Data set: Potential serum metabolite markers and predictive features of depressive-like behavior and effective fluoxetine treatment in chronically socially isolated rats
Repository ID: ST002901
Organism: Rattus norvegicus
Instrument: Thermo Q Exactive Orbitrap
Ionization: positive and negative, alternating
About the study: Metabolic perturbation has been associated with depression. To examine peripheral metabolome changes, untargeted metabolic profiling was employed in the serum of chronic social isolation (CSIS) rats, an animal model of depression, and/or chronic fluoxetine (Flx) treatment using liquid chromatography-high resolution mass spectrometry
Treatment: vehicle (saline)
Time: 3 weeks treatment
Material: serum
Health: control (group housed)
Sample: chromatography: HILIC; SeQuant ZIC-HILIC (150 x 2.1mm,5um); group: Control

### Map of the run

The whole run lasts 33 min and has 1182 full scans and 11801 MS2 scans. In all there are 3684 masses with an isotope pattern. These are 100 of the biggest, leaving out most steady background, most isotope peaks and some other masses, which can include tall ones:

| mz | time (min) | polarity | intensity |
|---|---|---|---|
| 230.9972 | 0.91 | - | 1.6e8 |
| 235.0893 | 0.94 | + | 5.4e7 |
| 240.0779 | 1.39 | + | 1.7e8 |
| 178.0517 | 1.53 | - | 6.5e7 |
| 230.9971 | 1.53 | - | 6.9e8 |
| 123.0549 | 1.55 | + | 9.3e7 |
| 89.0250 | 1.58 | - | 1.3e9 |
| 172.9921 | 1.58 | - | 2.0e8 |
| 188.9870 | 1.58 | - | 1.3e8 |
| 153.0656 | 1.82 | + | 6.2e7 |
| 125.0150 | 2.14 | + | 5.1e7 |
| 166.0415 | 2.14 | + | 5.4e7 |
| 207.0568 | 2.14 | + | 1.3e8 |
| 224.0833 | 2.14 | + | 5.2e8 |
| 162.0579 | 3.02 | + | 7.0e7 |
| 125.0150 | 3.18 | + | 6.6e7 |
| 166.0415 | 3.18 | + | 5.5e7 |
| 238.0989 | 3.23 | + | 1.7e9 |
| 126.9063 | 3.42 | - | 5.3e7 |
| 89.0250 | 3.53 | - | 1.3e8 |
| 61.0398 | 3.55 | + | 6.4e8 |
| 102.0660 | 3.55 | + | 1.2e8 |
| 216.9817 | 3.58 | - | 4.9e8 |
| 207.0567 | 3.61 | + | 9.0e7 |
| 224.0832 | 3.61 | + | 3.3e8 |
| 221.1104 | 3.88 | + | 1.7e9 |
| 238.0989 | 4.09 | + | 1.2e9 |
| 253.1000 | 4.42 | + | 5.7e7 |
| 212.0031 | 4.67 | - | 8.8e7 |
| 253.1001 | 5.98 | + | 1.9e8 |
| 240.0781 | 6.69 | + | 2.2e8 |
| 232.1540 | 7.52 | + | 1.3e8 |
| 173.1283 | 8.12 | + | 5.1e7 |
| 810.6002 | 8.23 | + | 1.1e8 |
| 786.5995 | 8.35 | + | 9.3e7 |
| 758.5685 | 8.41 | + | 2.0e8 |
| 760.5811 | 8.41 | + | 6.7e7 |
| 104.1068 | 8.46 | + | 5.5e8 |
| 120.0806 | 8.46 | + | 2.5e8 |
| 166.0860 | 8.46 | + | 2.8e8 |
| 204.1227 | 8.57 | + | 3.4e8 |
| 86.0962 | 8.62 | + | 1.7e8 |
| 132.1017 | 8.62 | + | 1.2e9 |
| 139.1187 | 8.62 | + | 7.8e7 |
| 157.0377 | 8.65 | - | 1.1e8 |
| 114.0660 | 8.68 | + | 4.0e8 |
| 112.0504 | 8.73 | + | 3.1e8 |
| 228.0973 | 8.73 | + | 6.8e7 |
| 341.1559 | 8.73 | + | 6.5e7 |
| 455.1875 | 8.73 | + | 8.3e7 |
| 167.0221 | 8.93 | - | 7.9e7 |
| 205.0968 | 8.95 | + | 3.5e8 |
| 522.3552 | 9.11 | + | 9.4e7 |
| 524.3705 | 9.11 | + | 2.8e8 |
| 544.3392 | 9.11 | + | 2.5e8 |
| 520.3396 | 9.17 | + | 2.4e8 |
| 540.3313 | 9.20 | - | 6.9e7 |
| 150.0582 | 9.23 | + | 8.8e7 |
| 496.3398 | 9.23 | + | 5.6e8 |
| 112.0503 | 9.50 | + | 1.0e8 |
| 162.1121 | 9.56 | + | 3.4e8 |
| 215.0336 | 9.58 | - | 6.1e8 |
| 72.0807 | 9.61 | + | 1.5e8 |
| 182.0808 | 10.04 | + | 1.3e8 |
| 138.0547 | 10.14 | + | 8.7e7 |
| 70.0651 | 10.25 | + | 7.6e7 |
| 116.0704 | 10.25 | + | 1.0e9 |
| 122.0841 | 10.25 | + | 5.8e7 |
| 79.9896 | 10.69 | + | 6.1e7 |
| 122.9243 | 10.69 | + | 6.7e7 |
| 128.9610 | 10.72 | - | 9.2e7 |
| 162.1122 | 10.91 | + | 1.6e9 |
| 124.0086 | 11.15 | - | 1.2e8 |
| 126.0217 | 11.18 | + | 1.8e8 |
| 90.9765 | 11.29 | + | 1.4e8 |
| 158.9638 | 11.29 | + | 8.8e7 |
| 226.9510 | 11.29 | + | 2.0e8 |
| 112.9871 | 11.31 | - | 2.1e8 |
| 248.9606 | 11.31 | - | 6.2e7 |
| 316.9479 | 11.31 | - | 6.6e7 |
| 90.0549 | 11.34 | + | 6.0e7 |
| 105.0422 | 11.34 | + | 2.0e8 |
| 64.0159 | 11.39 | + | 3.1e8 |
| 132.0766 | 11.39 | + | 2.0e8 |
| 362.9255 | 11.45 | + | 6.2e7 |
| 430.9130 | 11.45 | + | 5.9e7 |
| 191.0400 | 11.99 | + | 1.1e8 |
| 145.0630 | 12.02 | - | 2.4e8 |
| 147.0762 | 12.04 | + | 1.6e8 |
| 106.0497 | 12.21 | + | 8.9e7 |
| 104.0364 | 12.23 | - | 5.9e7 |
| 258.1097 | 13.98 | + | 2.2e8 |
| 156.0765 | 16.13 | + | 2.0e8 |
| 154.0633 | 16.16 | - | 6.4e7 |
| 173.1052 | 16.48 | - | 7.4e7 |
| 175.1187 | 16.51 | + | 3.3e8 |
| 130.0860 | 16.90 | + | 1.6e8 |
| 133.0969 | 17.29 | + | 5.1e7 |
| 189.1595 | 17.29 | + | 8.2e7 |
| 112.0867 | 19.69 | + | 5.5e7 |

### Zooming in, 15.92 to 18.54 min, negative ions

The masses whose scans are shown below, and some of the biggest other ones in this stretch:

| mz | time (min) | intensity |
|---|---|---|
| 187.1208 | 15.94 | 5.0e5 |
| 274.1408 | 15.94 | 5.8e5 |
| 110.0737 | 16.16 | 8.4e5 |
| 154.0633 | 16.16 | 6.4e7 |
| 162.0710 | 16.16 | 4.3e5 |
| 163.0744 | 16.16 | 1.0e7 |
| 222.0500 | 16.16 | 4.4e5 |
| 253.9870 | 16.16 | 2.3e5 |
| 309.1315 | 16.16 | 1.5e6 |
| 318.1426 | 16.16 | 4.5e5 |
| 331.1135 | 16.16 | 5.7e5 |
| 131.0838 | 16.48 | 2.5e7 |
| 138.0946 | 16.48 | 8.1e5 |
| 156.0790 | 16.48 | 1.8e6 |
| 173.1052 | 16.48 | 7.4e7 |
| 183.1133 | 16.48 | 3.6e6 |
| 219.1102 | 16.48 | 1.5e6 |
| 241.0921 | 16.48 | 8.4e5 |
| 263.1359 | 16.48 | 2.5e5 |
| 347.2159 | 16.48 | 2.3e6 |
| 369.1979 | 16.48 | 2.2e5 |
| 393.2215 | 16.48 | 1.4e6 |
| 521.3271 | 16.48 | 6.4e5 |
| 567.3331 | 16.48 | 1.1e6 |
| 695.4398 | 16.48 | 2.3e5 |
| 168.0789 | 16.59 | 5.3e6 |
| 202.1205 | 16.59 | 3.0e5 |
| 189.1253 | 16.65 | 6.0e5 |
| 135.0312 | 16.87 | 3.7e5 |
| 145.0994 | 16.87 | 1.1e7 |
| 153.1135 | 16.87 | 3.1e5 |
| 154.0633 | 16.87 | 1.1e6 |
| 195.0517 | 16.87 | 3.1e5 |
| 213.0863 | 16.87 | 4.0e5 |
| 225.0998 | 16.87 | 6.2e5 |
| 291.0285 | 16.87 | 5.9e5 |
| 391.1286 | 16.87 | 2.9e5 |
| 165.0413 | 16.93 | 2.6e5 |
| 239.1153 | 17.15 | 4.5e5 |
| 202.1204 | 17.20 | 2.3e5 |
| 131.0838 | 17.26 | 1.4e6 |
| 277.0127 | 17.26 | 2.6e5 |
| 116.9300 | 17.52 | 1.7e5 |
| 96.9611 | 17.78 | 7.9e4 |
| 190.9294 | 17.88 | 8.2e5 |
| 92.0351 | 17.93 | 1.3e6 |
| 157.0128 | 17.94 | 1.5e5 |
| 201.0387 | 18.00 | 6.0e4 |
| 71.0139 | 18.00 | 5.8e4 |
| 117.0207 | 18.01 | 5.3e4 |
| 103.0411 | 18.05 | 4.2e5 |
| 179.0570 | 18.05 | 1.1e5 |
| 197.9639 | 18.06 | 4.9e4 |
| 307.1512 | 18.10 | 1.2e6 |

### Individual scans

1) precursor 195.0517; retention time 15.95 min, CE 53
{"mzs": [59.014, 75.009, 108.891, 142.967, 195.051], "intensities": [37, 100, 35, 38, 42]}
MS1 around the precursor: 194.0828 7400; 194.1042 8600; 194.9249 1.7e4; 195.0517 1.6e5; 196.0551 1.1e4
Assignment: Tentative composition C7H7N4O3-. (p = 0.50).
Assigned peaks: 59.014 = C2H3O2- | 75.009 = C2H3O3- | 195.051 = precursor

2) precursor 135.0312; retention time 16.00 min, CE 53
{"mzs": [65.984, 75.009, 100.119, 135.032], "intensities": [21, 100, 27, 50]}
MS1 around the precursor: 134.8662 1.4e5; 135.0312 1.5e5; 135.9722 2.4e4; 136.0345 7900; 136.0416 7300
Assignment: Tentative composition C5H3N4O-. The spectrum may be mixed.

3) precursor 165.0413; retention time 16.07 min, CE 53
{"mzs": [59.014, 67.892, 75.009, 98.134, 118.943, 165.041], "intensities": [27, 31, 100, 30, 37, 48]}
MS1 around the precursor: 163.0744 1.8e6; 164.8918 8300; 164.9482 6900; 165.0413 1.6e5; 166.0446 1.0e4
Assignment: Tentative composition C6H5N4O2-. Some main peaks are unassigned, so the spectrum may be mixed.

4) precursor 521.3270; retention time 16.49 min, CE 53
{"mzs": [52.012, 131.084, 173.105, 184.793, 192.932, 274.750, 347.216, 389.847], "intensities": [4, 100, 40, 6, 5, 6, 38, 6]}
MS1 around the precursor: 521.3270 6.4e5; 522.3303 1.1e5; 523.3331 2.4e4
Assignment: Candidate ion formulas, none certain: C27H46N4O4P- 0.22. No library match.

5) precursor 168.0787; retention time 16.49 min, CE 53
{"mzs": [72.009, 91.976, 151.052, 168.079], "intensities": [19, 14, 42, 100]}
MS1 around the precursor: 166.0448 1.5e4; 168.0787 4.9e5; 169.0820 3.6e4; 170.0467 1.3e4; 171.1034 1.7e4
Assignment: Ion C7H10N3O2-, likely [M-H]- of C7H11N3O2; structure open. (p = 0.91).
Assigned peaks: 72.009 = C2H2NO2- | 151.052 = C7H7N2O2- | 168.079 = precursor
Possible structures for C7H11N3O2 [M-H]- (probability): 3-methylhistidine, Cn1cncc1CC(N)C(=O)O (0.24) | 1-Methyl-L-histidine, Cn1cnc(CC(N)C(=O)O)c1 (0.23) | other (0.53)

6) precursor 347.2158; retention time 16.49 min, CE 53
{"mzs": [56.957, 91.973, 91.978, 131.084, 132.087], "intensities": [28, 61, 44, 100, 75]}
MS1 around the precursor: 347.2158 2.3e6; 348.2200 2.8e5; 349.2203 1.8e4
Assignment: Likely Arginine, NC(N)=NCCCC(N)C(=O)O (C6H14N4O2, [2M-H]-). This ion alone may not settle the call. (p = 0.73).
Assigned peaks: 131.084 = C5H11N2O2-

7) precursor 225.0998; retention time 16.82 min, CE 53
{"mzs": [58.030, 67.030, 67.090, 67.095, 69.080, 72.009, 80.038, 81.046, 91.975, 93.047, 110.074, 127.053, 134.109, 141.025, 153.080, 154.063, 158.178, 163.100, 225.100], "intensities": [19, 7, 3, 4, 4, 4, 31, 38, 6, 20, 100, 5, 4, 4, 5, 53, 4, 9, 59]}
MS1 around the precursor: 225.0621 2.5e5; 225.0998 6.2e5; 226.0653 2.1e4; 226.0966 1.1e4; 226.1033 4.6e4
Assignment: Ion C9H13N4O3-, likely [M-H]- of C9H14N4O3; structure open. (p = 0.94). Class: Carboxylic acids and derivatives.
Assigned peaks: 58.030 = C2H4NO- | 67.030 = C3H3N2- | 72.009 = C2H2NO2- | 80.038 = C4H4N2-• | 81.046 = C4H5N2- | 93.047 = C5H5N2- | 154.063 = C6H8N3O2- | 163.100 = C8H11N4- | 225.100 = precursor
Possible structures for C9H14N4O3 [M-H]- (probability): Alanylhistidine, CC(N)C(=O)NC(Cc1cnc[nH]1)C(=O)O (0.42) | Carnosine, NCCC(=O)NC(Cc1cnc[nH]1)C(=O)O (0.34) | other (0.24)

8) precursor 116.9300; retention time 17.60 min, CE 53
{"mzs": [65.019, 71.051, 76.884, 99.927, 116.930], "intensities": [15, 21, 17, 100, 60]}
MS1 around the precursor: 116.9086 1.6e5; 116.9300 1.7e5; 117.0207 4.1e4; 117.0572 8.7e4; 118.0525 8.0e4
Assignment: Likely inorganic or metal-containing ion. (p = 0.65) The spectrum may be mixed.

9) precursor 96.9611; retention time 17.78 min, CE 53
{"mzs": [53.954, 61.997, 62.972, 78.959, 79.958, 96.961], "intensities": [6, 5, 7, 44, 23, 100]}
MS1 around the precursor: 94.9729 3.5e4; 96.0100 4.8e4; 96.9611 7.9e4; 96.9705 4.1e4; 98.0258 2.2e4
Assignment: Likely inorganic or metal-containing ion. (p = 0.65)

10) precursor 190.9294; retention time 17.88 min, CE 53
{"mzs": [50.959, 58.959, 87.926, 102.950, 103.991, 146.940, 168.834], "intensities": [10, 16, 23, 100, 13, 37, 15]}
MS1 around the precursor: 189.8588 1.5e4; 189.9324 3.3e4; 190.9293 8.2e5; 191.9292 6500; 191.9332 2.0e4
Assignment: Likely inorganic or metal-containing ion. (p = 0.80)

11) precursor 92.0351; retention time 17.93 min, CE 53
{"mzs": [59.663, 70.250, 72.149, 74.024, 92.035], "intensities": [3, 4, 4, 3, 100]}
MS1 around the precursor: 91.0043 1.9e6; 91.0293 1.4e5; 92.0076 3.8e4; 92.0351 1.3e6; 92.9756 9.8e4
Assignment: The ion is C2H6NO3-. This scan alone may not settle the call.

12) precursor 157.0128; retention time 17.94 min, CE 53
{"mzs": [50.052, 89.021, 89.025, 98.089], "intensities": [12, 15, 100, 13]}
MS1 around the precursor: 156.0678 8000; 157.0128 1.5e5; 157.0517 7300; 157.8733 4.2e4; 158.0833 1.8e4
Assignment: Tentative composition C5H2N4NaO-. This ion alone may not settle the call. Some main peaks are unassigned, so the spectrum may be mixed.

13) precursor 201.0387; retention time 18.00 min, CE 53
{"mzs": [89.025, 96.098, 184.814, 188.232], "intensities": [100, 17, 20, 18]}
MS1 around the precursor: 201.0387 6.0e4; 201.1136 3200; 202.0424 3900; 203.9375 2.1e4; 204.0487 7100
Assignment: Tentative composition C7H6N4NaO2-. This ion alone may not settle the call. (p = 0.77)

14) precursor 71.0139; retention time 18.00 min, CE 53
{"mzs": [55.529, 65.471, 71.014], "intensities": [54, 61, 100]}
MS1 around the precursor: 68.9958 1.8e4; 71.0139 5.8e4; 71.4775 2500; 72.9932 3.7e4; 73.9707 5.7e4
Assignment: Tentative composition C3H3O2-. May be an in-source fragment. Some main peaks are unassigned, so the spectrum may be mixed.

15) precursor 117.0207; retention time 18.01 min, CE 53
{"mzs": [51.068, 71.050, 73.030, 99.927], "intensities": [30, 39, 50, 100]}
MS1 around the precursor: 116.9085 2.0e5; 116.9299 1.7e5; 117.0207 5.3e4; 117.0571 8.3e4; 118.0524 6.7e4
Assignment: Tentative composition C5HN4-. This ion alone may not settle the call. The spectrum may be mixed.

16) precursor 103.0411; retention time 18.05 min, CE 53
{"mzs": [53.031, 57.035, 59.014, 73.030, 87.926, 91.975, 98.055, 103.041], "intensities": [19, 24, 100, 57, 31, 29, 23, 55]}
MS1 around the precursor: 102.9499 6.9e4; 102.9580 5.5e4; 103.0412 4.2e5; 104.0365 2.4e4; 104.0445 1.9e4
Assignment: Formula: undetermined. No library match.

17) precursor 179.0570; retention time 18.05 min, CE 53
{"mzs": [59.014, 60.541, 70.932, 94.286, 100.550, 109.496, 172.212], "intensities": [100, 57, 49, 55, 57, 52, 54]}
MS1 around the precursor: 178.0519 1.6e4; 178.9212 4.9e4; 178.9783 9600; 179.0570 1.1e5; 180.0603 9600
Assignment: Ion C7H7N4O2-, likely [M-H]- of C7H8N4O2; structure open. Some main peaks are unassigned, so the spectrum may be mixed.

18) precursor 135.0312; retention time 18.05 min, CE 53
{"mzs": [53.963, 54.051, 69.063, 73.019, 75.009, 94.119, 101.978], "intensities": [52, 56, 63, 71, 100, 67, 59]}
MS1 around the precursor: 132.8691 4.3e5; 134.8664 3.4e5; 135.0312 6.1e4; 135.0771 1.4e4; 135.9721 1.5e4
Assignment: Tentative composition C5H3N4O-. The spectrum may be mixed.

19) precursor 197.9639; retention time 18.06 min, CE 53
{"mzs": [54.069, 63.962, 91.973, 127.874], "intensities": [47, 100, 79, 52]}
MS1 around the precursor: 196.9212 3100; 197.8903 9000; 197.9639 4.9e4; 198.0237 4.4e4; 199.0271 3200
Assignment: Likely inorganic or metal-containing ion. (p = 0.65) The spectrum may be mixed.

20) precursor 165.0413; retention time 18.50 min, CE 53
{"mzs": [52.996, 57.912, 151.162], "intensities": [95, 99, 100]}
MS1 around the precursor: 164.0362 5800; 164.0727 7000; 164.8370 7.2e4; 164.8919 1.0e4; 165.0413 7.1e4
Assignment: Tentative composition C6H5N4O2-. Some main peaks are unassigned, so the spectrum may be mixed. The spectrum may be mixed.

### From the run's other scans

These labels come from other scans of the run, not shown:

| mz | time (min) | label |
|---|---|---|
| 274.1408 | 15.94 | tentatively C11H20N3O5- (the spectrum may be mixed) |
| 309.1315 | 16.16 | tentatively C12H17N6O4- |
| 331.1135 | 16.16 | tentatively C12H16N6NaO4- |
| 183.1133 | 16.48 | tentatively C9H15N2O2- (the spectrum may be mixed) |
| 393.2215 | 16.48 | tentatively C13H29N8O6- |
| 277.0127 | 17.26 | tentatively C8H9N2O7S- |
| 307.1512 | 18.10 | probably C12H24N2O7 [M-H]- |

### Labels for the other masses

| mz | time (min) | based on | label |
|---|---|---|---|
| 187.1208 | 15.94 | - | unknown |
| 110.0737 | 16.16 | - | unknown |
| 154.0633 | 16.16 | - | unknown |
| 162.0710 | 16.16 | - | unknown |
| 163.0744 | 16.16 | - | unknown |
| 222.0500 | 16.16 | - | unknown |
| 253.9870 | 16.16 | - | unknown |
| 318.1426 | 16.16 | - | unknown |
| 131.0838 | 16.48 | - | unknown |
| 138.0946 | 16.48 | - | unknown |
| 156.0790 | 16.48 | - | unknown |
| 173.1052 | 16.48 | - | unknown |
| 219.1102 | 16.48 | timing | probably [M+HCOO]- of the molecule that gives 347.2159 (likely Arginine) |
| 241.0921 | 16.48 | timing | probably [M-H+HCOONa]- of the molecule that gives 347.2159 (likely Arginine) |
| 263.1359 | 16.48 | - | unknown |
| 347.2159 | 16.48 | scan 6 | likely Arginine, C6H14N4O2 [2M-H]- |
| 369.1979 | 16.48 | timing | probably [2M+Na-2H]- of the molecule that gives 347.2159 (likely Arginine) |
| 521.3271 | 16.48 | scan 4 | unknown |
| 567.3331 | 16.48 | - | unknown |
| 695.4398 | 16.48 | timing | probably [2M-H]- of the molecule that gives 393.2215 (tentatively C12H28N8O4) |
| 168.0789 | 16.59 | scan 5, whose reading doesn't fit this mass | unknown |
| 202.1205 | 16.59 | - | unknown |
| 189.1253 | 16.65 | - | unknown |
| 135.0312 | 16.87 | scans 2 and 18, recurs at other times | tentatively C5H3N4O- (the spectrum may be mixed) (perhaps background, or a peak's tail) |
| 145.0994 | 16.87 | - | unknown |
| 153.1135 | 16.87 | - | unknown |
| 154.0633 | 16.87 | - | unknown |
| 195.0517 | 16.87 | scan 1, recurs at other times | tentatively C7H7N4O3- (perhaps background, or a peak's tail) |
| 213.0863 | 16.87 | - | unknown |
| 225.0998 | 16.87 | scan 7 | probably C9H14N4O3 [M-H]- |
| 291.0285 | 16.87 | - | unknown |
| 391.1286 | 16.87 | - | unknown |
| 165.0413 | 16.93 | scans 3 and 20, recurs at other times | tentatively C6H5N4O2- (the spectrum may be mixed) (perhaps background, or a peak's tail) |
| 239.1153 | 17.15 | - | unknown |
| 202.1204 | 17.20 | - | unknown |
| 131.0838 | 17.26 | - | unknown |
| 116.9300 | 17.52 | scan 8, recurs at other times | probably an inorganic or metal-containing ion (perhaps background, or a peak's tail) |
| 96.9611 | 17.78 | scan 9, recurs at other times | probably an inorganic or metal-containing ion (perhaps background, or a peak's tail) |
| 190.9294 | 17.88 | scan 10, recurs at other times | probably an inorganic or metal-containing ion (perhaps background, or a peak's tail) |
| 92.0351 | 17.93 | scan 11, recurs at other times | probably C2H6NO3- (perhaps background, or a peak's tail) |
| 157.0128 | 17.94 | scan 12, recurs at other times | tentatively C5H2N4NaO- (the spectrum may be mixed) (perhaps background, or a peak's tail) |
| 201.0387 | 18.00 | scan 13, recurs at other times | tentatively C7H6N4NaO2- (perhaps background, or a peak's tail) |
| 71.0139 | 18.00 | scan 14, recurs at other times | tentatively C3H3O2- (the spectrum may be mixed) (perhaps background, or a peak's tail) |
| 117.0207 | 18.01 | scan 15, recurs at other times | tentatively C5HN4- (the spectrum may be mixed) (perhaps background, or a peak's tail) |
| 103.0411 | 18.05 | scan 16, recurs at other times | unknown (perhaps background, or a peak's tail) |
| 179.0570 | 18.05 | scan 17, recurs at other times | probably C7H8N4O2 [M-H]- (the spectrum may be mixed) (perhaps background, or a peak's tail) |
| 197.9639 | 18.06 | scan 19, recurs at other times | probably an inorganic or metal-containing ion (perhaps background, or a peak's tail) |

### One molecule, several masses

- At 16.48 min, 4 masses probably come from one molecule, likely Arginine (C6H14N4O2): 347.2159 [2M-H]-, 219.1102 [M+HCOO]-, 241.0921 [M-H+HCOONa]- and 369.1979 [2M+Na-2H]-.
- At 16.48 min, 2 masses probably come from one molecule, C12H28N8O4: 393.2215 [M+HCOO]- and 695.4398 [2M-H]-.